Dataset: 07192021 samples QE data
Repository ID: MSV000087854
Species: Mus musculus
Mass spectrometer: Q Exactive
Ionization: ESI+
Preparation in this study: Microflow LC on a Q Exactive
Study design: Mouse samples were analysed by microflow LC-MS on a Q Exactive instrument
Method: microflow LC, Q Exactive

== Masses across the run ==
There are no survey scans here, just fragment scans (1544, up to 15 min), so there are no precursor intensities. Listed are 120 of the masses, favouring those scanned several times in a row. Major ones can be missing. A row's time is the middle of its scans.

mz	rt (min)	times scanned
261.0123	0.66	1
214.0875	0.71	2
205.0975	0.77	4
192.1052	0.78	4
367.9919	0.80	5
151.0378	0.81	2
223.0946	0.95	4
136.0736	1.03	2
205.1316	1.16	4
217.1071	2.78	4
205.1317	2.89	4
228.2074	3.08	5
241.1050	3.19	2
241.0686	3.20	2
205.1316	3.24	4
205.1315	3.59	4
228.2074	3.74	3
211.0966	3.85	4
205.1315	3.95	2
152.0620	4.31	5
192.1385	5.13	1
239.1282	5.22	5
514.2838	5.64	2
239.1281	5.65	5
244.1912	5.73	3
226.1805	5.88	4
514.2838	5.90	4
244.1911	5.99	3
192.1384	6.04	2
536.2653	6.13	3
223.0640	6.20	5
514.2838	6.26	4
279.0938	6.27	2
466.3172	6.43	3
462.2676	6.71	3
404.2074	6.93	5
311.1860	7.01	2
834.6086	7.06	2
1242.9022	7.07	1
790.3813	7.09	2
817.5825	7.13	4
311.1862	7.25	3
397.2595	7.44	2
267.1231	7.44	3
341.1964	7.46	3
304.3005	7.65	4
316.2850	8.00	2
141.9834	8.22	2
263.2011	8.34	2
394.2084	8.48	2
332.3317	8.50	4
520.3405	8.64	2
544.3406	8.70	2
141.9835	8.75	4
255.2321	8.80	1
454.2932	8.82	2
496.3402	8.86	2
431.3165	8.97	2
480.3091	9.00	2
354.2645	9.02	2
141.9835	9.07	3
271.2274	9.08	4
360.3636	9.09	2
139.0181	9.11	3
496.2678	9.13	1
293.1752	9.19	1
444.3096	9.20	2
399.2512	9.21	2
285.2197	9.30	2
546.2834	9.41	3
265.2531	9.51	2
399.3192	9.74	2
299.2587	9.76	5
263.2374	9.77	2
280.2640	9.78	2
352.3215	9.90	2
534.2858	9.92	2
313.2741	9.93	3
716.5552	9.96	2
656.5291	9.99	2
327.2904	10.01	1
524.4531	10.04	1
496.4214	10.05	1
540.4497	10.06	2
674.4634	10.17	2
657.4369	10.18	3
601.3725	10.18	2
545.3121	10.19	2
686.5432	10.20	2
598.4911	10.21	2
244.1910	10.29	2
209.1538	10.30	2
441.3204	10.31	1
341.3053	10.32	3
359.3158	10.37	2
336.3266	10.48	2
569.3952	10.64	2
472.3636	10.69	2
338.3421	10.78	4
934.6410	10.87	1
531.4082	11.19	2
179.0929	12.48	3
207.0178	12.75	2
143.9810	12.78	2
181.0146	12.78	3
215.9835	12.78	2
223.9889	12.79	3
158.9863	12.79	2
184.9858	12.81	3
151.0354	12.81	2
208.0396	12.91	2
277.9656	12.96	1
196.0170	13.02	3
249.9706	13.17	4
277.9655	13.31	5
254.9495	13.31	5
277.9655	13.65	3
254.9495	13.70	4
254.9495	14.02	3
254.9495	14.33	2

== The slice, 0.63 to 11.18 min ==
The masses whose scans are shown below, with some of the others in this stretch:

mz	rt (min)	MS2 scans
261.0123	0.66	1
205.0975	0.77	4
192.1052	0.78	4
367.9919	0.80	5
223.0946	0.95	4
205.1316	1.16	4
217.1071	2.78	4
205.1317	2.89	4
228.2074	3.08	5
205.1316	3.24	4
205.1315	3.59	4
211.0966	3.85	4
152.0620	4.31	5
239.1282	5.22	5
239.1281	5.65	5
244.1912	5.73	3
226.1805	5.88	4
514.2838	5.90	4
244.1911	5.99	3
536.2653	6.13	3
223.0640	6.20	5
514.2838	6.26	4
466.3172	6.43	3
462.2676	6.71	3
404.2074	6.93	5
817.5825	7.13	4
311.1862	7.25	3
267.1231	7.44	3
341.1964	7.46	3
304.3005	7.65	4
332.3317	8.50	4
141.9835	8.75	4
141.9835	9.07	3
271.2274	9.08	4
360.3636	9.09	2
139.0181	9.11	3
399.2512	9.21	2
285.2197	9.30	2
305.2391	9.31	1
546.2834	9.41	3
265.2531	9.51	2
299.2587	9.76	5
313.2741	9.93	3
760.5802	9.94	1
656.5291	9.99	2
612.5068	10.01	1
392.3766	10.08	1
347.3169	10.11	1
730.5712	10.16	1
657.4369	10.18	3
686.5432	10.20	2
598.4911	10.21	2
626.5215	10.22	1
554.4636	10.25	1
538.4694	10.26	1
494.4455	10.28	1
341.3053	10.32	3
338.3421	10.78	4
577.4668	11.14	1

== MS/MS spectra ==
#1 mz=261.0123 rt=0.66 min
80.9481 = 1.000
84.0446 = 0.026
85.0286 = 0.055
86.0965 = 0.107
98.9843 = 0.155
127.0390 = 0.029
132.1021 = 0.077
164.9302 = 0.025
Reads as inorganic or metal-containing ion.

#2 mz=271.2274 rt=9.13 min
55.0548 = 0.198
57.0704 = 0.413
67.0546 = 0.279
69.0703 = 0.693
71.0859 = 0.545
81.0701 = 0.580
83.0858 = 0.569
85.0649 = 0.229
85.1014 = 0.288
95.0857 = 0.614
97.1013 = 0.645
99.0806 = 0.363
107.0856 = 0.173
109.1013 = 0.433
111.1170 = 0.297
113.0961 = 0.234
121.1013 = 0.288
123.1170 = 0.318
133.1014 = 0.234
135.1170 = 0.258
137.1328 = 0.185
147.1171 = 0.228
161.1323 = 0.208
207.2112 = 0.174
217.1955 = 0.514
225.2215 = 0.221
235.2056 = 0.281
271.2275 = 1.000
Level 3: related to FA 16:1, with +O (+15.9949 Da). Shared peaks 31, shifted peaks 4. Likely C16H30O3, observed as [M+H]+. Most simply an extra oxygen (hydroxylated or oxidized form), position undetermined. The link is tentative.
Peak formulas, by exact mass:
- 55.0548 C4H7+
- 57.0704 C4H9+
- 67.0546 C5H7+
- 69.0703 C5H9+
- 71.0859 C5H11+
- 81.0701 C6H9+ (loss of C10H22O3)
- 83.0858 C6H11+ (loss of C10H20O3)
- 85.0649 C5H9O+ (loss of C11H22O2)
- 85.1014 C6H13+ (loss of C10H18O3)
- 95.0857 C7H11+ (loss of C9H20O3)
- 97.1013 C7H13+ (loss of C9H18O3)
- 99.0806 C6H11O+ (loss of C10H20O2)
- 107.0856 C8H11+
- 109.1013 C8H13+ (loss of C8H18O3)
- 111.1170 C8H15+ (loss of C8H16O3)
- 113.0961 C7H13O+ (loss of C9H18O2)
- 121.1013 C9H13+
- 123.1170 C9H15+ (loss of C7H16O3)
- 135.1170 C10H15+
- 137.1328 C10H17+ (loss of C6H14O3)
- 235.2056 C16H27O+ (loss of 2 H2O)
- 271.2275 precursor

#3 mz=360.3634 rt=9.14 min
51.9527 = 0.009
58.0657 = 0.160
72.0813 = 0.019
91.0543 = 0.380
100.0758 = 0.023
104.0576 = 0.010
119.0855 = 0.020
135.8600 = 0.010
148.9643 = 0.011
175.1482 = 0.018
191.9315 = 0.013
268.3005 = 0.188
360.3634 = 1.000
[M]+ of C25H46N: Cetalkonium, CCCCCCCCCCCCCCCC[N+](C)(C)Cc1ccccc1, or an isomer much like it. Likely class: Benzene and substituted derivatives.
Peak formulas, by exact mass:
- 58.0657 C3H8N+
- 72.0813 C4H10N+
- 91.0543 C7H7+
- 119.0855 C9H11+
- 175.1482 C13H19+ (loss of C12H27N)
- 268.3005 C18H38N+ (loss of C7H8)
- 360.3634 precursor

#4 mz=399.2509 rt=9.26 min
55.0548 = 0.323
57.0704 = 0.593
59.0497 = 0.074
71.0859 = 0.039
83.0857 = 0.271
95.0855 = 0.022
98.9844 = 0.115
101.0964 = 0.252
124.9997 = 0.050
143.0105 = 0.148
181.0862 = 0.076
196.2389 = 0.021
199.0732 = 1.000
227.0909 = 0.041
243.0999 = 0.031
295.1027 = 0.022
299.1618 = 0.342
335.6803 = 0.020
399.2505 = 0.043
Best structure, with high confidence: Tri(butoxyethyl)phosphate, CCCCOCCOP(=O)(OCCOCCCC)OCCOCCCC (C18H39O7P, [M+H]+). Likely class: Organic phosphoric acids and derivatives.
Possible structures for C18H39O7P [M+H]+ (probability):
- 97% Tri(butoxyethyl)phosphate, CCCCOCCOP(=O)(OCCOCCCC)OCCOCCCC
- 3% not listed
Peak formulas, by exact mass:
- 55.0548 C4H7+
- 57.0704 C4H9+ (piece *CCCC)
- 59.0497 C3H7O+
- 83.0857 C6H11+
- 98.9844 H4O4P+
- 101.0964 C6H13O+ (piece *CCOCCCC)
- 124.9997 C2H6O4P+
- 143.0105 C2H8O5P+
- 181.0862 C10H13O3+
- 199.0732 C6H16O5P+
- 299.1618 C12H28O6P+ (piece *OP(=O)(OCCOCCCC)OCCOCCCC)
- 399.2505 precursor

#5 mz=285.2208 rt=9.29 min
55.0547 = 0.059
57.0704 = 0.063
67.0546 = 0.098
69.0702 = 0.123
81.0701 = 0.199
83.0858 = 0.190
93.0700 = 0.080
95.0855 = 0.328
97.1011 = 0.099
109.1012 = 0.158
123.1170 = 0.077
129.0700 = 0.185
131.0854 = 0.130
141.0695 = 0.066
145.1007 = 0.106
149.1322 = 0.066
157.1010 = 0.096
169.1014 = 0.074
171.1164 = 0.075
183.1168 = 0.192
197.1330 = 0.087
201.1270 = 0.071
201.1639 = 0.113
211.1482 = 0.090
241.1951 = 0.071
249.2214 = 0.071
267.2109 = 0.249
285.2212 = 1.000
Tentative composition C20H29O+. Another ion of the same compound would help confirm this.
Peak formulas, by exact mass:
- 55.0547 C4H7+
- 57.0704 C4H9+
- 67.0546 C5H7+
- 69.0702 C5H9+
- 81.0701 C6H9+
- 83.0858 C6H11+
- 93.0700 C7H9+ (loss of C13H20O)
- 95.0855 C7H11+ (loss of C13H18O)
- 97.1011 C7H13+ (loss of C13H16O)
- 109.1012 C8H13+ (loss of C12H16O)
- 123.1170 C9H15+ (loss of C11H14O)
- 129.0700 C10H9+ (loss of C10H20O)
- 131.0854 C10H11+ (loss of C10H18O)
- 141.0695 C11H9+ (loss of C9H20O)
- 145.1007 C11H13+ (loss of C9H16O)
- 149.1322 C11H17+ (loss of C9H12O)
- 157.1010 C12H13+ (loss of C8H16O)
- 169.1014 C13H13+ (loss of C7H16O)
- 171.1164 C13H15+ (loss of C7H14O)
- 183.1168 C14H15+ (loss of C6H14O)
- 197.1330 C15H17+ (loss of C5H12O)
- 201.1270 C14H17O+ (loss of C6H12)
- 201.1639 C15H21+ (loss of C5H8O)
- 211.1482 C16H19+ (loss of C4H10O)
- 241.1951 C18H25+ (loss of C2H4O)
- 267.2109 C20H27+ (loss of H2O)
- 285.2212 precursor

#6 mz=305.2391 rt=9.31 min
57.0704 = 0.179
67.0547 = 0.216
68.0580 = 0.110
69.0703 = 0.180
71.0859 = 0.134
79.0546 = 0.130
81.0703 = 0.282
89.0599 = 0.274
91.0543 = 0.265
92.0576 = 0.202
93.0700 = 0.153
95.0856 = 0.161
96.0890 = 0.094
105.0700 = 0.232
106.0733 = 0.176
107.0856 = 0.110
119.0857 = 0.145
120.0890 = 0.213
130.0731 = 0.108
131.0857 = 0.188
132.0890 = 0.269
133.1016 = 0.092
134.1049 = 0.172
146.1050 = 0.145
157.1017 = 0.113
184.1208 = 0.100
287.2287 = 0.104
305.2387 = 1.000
Mass differences fit H2O to 287.2287.

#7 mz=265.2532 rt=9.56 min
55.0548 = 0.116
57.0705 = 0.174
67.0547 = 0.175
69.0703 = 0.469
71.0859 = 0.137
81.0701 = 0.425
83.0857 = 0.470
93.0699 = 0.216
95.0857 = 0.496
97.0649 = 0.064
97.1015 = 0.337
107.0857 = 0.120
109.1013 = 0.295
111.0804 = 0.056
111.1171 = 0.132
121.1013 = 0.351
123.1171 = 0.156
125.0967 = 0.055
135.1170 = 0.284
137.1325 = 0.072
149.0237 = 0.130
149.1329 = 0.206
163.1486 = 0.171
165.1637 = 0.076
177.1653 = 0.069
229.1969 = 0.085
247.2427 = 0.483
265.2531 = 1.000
The ion is C18H33O+. Likely class: Fatty Acyls.
Peak formulas, by exact mass:
- 55.0548 C4H7+
- 57.0705 C4H9+
- 67.0547 C5H7+ (loss of C13H26O)
- 69.0703 C5H9+ (loss of C13H24O)
- 71.0859 C5H11+ (loss of C13H22O)
- 81.0701 C6H9+ (loss of C12H24O)
- 83.0857 C6H11+ (loss of C12H22O)
- 93.0699 C7H9+ (loss of C11H24O)
- 95.0857 C7H11+ (loss of C11H22O)
- 97.0649 C6H9O+ (loss of C12H24)
- 97.1015 C7H13+ (loss of C11H20O)
- 107.0857 C8H11+ (loss of C10H22O)
- 109.1013 C8H13+ (loss of C10H20O)
- 111.0804 C7H11O+ (loss of C11H22)
- 111.1171 C8H15+ (loss of C10H18O)
- 121.1013 C9H13+ (loss of C9H20O)
- 123.1171 C9H15+ (loss of C9H18O)
- 125.0967 C8H13O+ (loss of C10H20)
- 135.1170 C10H15+ (loss of C8H18O)
- 137.1325 C10H17+ (loss of C8H16O)
- 149.1329 C11H17+ (loss of C7H16O)
- 163.1486 C12H19+ (loss of C6H14O)
- 165.1637 C12H21+ (loss of C6H12O)
- 247.2427 C18H31+ (loss of H2O)
- 265.2531 precursor

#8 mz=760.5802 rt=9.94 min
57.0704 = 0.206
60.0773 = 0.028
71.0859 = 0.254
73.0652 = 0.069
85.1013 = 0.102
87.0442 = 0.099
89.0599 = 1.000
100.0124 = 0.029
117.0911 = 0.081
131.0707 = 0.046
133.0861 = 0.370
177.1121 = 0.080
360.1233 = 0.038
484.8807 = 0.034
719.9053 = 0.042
Tentatively CCCCCCCCCCCCCCOCCOCCOCCOCCOCCOCCOCCOCCOCCOCCOCCOCCO or a related isomer (C38H78O13, [M+NH4]+). Likely class: Organooxygen compounds.
Peak formulas, by exact mass:
- 57.0704 C4H9+
- 71.0859 C5H11+
- 73.0652 C4H9O+
- 85.1013 C6H13+
- 87.0442 C4H7O2+
- 89.0599 C4H9O2+
- 117.0911 C6H13O2+
- 131.0707 C6H11O3+
- 133.0861 C6H13O3+
- 177.1121 C8H17O4+

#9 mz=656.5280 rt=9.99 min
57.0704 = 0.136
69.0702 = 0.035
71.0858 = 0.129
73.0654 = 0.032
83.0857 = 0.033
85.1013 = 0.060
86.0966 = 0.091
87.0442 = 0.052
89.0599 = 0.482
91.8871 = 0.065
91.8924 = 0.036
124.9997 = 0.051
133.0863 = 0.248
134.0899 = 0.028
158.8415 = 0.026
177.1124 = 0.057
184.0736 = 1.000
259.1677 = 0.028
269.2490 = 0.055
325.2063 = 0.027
Unassigned.

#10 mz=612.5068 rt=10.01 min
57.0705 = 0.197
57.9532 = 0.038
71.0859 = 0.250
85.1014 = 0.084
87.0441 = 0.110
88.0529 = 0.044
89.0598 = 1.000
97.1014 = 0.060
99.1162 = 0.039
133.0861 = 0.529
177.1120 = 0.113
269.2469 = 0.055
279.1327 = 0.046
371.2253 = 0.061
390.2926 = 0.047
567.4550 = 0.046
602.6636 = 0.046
Tentatively CCCCCCCCCCCCCCCCOCCOCCOCCOCCOCCOCCOCCOCCO or a related isomer (C32H66O9, [M+NH4]+). Likely class: Organooxygen compounds.
Peak formulas, by exact mass:
- 57.0705 C4H9+
- 71.0859 C5H11+
- 85.1014 C6H13+
- 87.0441 C4H7O2+
- 97.1014 C7H13+
- 269.2469 C17H33O2+

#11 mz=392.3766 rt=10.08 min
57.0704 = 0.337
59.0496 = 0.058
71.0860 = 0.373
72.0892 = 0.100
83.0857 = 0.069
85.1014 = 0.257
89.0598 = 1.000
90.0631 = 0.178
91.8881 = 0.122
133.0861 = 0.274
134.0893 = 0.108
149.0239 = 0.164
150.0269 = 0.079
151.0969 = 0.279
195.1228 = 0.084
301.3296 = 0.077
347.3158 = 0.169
Unassigned.

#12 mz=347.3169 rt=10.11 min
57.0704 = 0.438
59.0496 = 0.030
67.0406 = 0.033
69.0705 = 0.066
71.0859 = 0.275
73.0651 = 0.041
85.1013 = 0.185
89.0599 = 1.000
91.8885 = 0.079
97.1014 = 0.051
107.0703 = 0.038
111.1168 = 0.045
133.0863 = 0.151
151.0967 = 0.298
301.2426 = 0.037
Likely 2-[2-(2-tetradecoxyethoxy)ethoxy]ethanol, CCCCCCCCCCCCCCOCCOCCOCCO or a close isomer (C20H42O4, [M+H]+). Likely class: Organooxygen compounds.
Peak formulas, by exact mass:
- 57.0704 C4H9+
- 69.0705 C5H9+
- 71.0859 C5H11+
- 73.0651 C4H9O+
- 85.1013 C6H13+
- 97.1014 C7H13+
- 111.1168 C8H15+
- 151.0967 C6H15O4+ (loss of C14H28)

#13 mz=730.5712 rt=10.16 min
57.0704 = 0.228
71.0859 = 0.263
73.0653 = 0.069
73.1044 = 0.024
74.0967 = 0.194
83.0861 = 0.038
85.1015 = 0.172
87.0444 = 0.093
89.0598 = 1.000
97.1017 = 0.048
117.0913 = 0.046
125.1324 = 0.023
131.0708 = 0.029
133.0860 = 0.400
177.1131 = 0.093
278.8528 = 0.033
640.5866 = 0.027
Tentatively CCCCCCCCCCCCCCCOCCOCCOCCOCCOCCOCCOCCOCCOCCOCCOCCO or a related isomer (C37H76O12, [M+NH4]+). Likely class: Organooxygen compounds.
Peak formulas, by exact mass:
- 57.0704 C4H9+
- 71.0859 C5H11+
- 73.0653 C4H9O+
- 85.1015 C6H13+
- 87.0444 C4H7O2+
- 89.0598 C4H9O2+
- 97.1017 C7H13+
- 117.0913 C6H13O2+
- 133.0860 C6H13O3+
- 177.1131 C8H17O4+

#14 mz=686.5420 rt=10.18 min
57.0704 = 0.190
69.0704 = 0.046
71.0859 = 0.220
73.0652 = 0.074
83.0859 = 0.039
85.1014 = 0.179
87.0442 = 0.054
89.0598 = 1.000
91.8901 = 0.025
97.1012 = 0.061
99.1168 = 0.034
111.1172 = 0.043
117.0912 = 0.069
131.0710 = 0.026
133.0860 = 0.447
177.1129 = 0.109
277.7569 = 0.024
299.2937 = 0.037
Tentatively CCCCCCCCCCCCCCCOCCOCCOCCOCCOCCOCCOCCOCCOCCOCCO or a related isomer (C35H72O11, [M+NH4]+). Likely class: Organooxygen compounds.
Possible structures for C35H72O11 [M+NH4]+ (probability):
- 40% CCCCCCCCCCCCCCCOCCOCCOCCOCCOCCOCCOCCOCCOCCOCCO
- 60% not listed
Peak formulas, by exact mass:
- 57.0704 C4H9+
- 69.0704 C5H9+
- 71.0859 C5H11+
- 73.0652 C4H9O+
- 85.1014 C6H13+
- 87.0442 C4H7O2+
- 89.0598 C4H9O2+
- 97.1012 C7H13+
- 111.1172 C8H15+
- 117.0912 C6H13O2+
- 133.0860 C6H13O3+
- 177.1129 C8H17O4+

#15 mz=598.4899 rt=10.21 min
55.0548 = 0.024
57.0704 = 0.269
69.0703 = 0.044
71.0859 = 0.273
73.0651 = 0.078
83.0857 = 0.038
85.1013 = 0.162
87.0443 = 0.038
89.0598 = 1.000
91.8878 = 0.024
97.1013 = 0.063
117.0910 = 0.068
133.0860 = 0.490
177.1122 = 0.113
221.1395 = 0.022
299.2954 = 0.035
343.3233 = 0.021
Tentatively CCCCCCCCCCCCCCCOCCOCCOCCOCCOCCOCCOCCOCCO or a related isomer (C31H64O9, [M+NH4]+). Likely class: Organooxygen compounds.
Peak formulas, by exact mass:
- 57.0704 C4H9+
- 69.0703 C5H9+
- 71.0859 C5H11+
- 73.0651 C4H9O+
- 85.1013 C6H13+
- 97.1013 C7H13+
- 117.0910 C6H13O2+

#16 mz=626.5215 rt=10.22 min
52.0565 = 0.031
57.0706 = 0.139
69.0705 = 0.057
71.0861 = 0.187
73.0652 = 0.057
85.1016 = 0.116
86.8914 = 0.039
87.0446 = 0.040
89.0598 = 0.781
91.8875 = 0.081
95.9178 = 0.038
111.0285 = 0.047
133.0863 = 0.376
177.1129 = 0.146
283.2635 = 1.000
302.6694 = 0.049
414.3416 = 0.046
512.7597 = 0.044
Tentatively CCCCCCCCCCCCCCCCCOCCOCCOCCOCCOCCOCCOCCOCCO or a related isomer (C33H68O9, [M+NH4]+).
Possible structures for C33H68O9 [M+NH4]+ (probability):
- 29% CCCCCCCCCCCCCCCCCOCCOCCOCCOCCOCCOCCOCCOCCO
- 12% CCCCCCCCCCOCCOCCOCCOCCOCCOCCOCCOCCOCCCCCCC
- 59% not listed
Peak formulas, by exact mass:
- 57.0706 C4H9+
- 69.0705 C5H9+
- 71.0861 C5H11+
- 73.0652 C4H9O+
- 85.1016 C6H13+
- 87.0446 C4H7O2+
- 111.0285 C2H7O5+
- 283.2635 C18H35O2+

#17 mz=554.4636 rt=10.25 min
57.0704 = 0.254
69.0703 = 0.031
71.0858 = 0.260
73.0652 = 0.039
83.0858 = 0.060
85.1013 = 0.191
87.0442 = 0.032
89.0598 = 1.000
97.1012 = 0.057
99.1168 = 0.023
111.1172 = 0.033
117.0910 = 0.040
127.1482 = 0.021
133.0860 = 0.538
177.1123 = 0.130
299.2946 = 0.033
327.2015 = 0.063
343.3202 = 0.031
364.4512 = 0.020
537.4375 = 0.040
Tentatively CCCCCCCCCCCCCCCOCCOCCOCCOCCOCCOCCOCCO or a related isomer (C29H60O8, [M+NH4]+). Likely class: Organooxygen compounds.
Peak formulas, by exact mass:
- 57.0704 C4H9+
- 71.0858 C5H11+
- 83.0858 C6H11+
- 85.1013 C6H13+
- 97.1012 C7H13+
- 117.0910 C6H13O2+
- 327.2015 C14H31O8+

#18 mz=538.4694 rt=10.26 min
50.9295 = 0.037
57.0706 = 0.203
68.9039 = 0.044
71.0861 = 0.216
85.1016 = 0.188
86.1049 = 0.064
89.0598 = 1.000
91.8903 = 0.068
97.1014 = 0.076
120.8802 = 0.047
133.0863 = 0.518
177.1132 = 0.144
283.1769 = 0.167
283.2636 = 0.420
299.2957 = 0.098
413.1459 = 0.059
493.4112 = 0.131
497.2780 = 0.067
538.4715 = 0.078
Tentatively CCCCCCCCCCCCCCCCCOCCOCCOCCOCCOCCOCCO or a related isomer (C29H60O7, [M+NH4]+). Likely class: Organooxygen compounds.
Peak formulas, by exact mass:
- 57.0706 C4H9+
- 71.0861 C5H11+
- 85.1016 C6H13+
- 97.1014 C7H13+
- 283.2636 C18H35O2+
- 493.4112 C27H57O7+ (loss of C2H7N)
- 538.4715 precursor

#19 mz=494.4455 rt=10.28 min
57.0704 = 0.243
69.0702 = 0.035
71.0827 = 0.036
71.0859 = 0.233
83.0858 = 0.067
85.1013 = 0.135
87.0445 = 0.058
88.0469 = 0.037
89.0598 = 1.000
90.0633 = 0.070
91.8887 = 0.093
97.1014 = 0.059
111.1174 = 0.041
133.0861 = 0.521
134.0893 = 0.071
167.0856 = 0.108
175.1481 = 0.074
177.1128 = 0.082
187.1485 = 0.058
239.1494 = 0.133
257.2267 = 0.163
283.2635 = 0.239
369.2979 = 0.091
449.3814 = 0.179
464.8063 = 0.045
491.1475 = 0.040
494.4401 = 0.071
No confident match or formula.

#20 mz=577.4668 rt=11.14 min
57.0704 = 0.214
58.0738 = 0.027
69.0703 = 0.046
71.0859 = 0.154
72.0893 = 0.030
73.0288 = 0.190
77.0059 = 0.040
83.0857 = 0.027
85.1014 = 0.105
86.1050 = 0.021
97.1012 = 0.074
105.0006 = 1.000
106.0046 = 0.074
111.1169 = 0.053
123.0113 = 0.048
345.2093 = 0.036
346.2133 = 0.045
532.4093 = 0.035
Unassigned.

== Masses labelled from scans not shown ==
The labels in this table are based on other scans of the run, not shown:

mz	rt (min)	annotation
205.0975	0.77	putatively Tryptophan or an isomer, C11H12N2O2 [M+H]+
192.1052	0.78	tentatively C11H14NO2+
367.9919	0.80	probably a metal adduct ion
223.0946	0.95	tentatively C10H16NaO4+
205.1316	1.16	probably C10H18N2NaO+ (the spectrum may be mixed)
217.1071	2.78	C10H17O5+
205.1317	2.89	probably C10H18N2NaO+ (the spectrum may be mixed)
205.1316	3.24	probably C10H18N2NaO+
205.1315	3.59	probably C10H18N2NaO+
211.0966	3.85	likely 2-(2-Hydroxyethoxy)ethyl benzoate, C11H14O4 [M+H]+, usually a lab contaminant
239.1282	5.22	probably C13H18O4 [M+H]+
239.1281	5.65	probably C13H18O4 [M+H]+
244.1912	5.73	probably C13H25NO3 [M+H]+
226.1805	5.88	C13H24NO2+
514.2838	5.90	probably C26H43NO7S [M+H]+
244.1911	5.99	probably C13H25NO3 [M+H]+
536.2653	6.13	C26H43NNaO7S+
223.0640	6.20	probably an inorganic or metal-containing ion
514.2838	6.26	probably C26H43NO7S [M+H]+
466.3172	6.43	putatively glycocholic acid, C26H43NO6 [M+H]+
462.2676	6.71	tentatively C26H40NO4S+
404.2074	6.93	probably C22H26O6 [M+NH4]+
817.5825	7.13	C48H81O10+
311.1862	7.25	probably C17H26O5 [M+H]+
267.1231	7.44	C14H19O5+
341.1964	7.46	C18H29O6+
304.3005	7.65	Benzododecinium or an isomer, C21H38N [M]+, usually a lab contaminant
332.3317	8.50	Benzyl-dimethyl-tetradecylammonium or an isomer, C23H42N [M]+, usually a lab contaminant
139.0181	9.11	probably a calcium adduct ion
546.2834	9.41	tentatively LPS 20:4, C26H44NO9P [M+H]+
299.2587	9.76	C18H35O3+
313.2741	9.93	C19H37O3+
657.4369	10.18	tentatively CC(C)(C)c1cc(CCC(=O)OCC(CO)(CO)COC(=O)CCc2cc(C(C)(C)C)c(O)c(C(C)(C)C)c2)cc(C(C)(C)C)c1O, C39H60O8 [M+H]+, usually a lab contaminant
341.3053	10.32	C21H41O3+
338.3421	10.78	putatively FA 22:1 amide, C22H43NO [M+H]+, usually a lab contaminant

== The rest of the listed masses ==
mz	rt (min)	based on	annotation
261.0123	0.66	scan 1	probably an inorganic or metal-containing ion
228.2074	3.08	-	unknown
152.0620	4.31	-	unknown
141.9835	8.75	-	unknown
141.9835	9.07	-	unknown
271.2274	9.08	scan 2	probably C16H30O3 [M+H]+
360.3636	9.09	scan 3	Cetalkonium or an isomer, C25H46N [M]+, usually a lab contaminant
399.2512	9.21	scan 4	Tri(butoxyethyl)phosphate, C18H39O7P [M+H]+, usually a lab contaminant
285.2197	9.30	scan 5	tentatively C20H29O+
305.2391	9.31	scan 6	unknown
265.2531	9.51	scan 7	C18H33O+
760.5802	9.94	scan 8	tentatively CCCCCCCCCCCCCCOCCOCCOCCOCCOCCOCCOCCOCCOCCOCCOCCOCCO or an isomer, C38H78O13 [M+NH4]+, usually a lab contaminant
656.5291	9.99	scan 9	unknown
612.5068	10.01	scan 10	tentatively CCCCCCCCCCCCCCCCOCCOCCOCCOCCOCCOCCOCCOCCO or an isomer, C32H66O9 [M+NH4]+, usually a lab contaminant
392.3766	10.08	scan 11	unknown
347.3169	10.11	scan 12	likely 2-[2-(2-tetradecoxyethoxy)ethoxy]ethanol or an isomer, C20H42O4 [M+H]+, usually a lab contaminant
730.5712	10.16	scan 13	tentatively CCCCCCCCCCCCCCCOCCOCCOCCOCCOCCOCCOCCOCCOCCOCCOCCO or an isomer, C37H76O12 [M+NH4]+, usually a lab contaminant
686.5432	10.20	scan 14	tentatively CCCCCCCCCCCCCCCOCCOCCOCCOCCOCCOCCOCCOCCOCCOCCO or an isomer, C35H72O11 [M+NH4]+, usually a lab contaminant
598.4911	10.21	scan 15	tentatively CCCCCCCCCCCCCCCOCCOCCOCCOCCOCCOCCOCCOCCO or an isomer, C31H64O9 [M+NH4]+, usually a lab contaminant
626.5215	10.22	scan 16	tentatively CCCCCCCCCCCCCCCCCOCCOCCOCCOCCOCCOCCOCCOCCO or an isomer, C33H68O9 [M+NH4]+, usually a lab contaminant
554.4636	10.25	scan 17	tentatively CCCCCCCCCCCCCCCOCCOCCOCCOCCOCCOCCOCCO or an isomer, C29H60O8 [M+NH4]+, usually a lab contaminant
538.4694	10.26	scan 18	tentatively CCCCCCCCCCCCCCCCCOCCOCCOCCOCCOCCOCCO or an isomer, C29H60O7 [M+NH4]+, usually a lab contaminant
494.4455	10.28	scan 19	unknown
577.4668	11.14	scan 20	unknown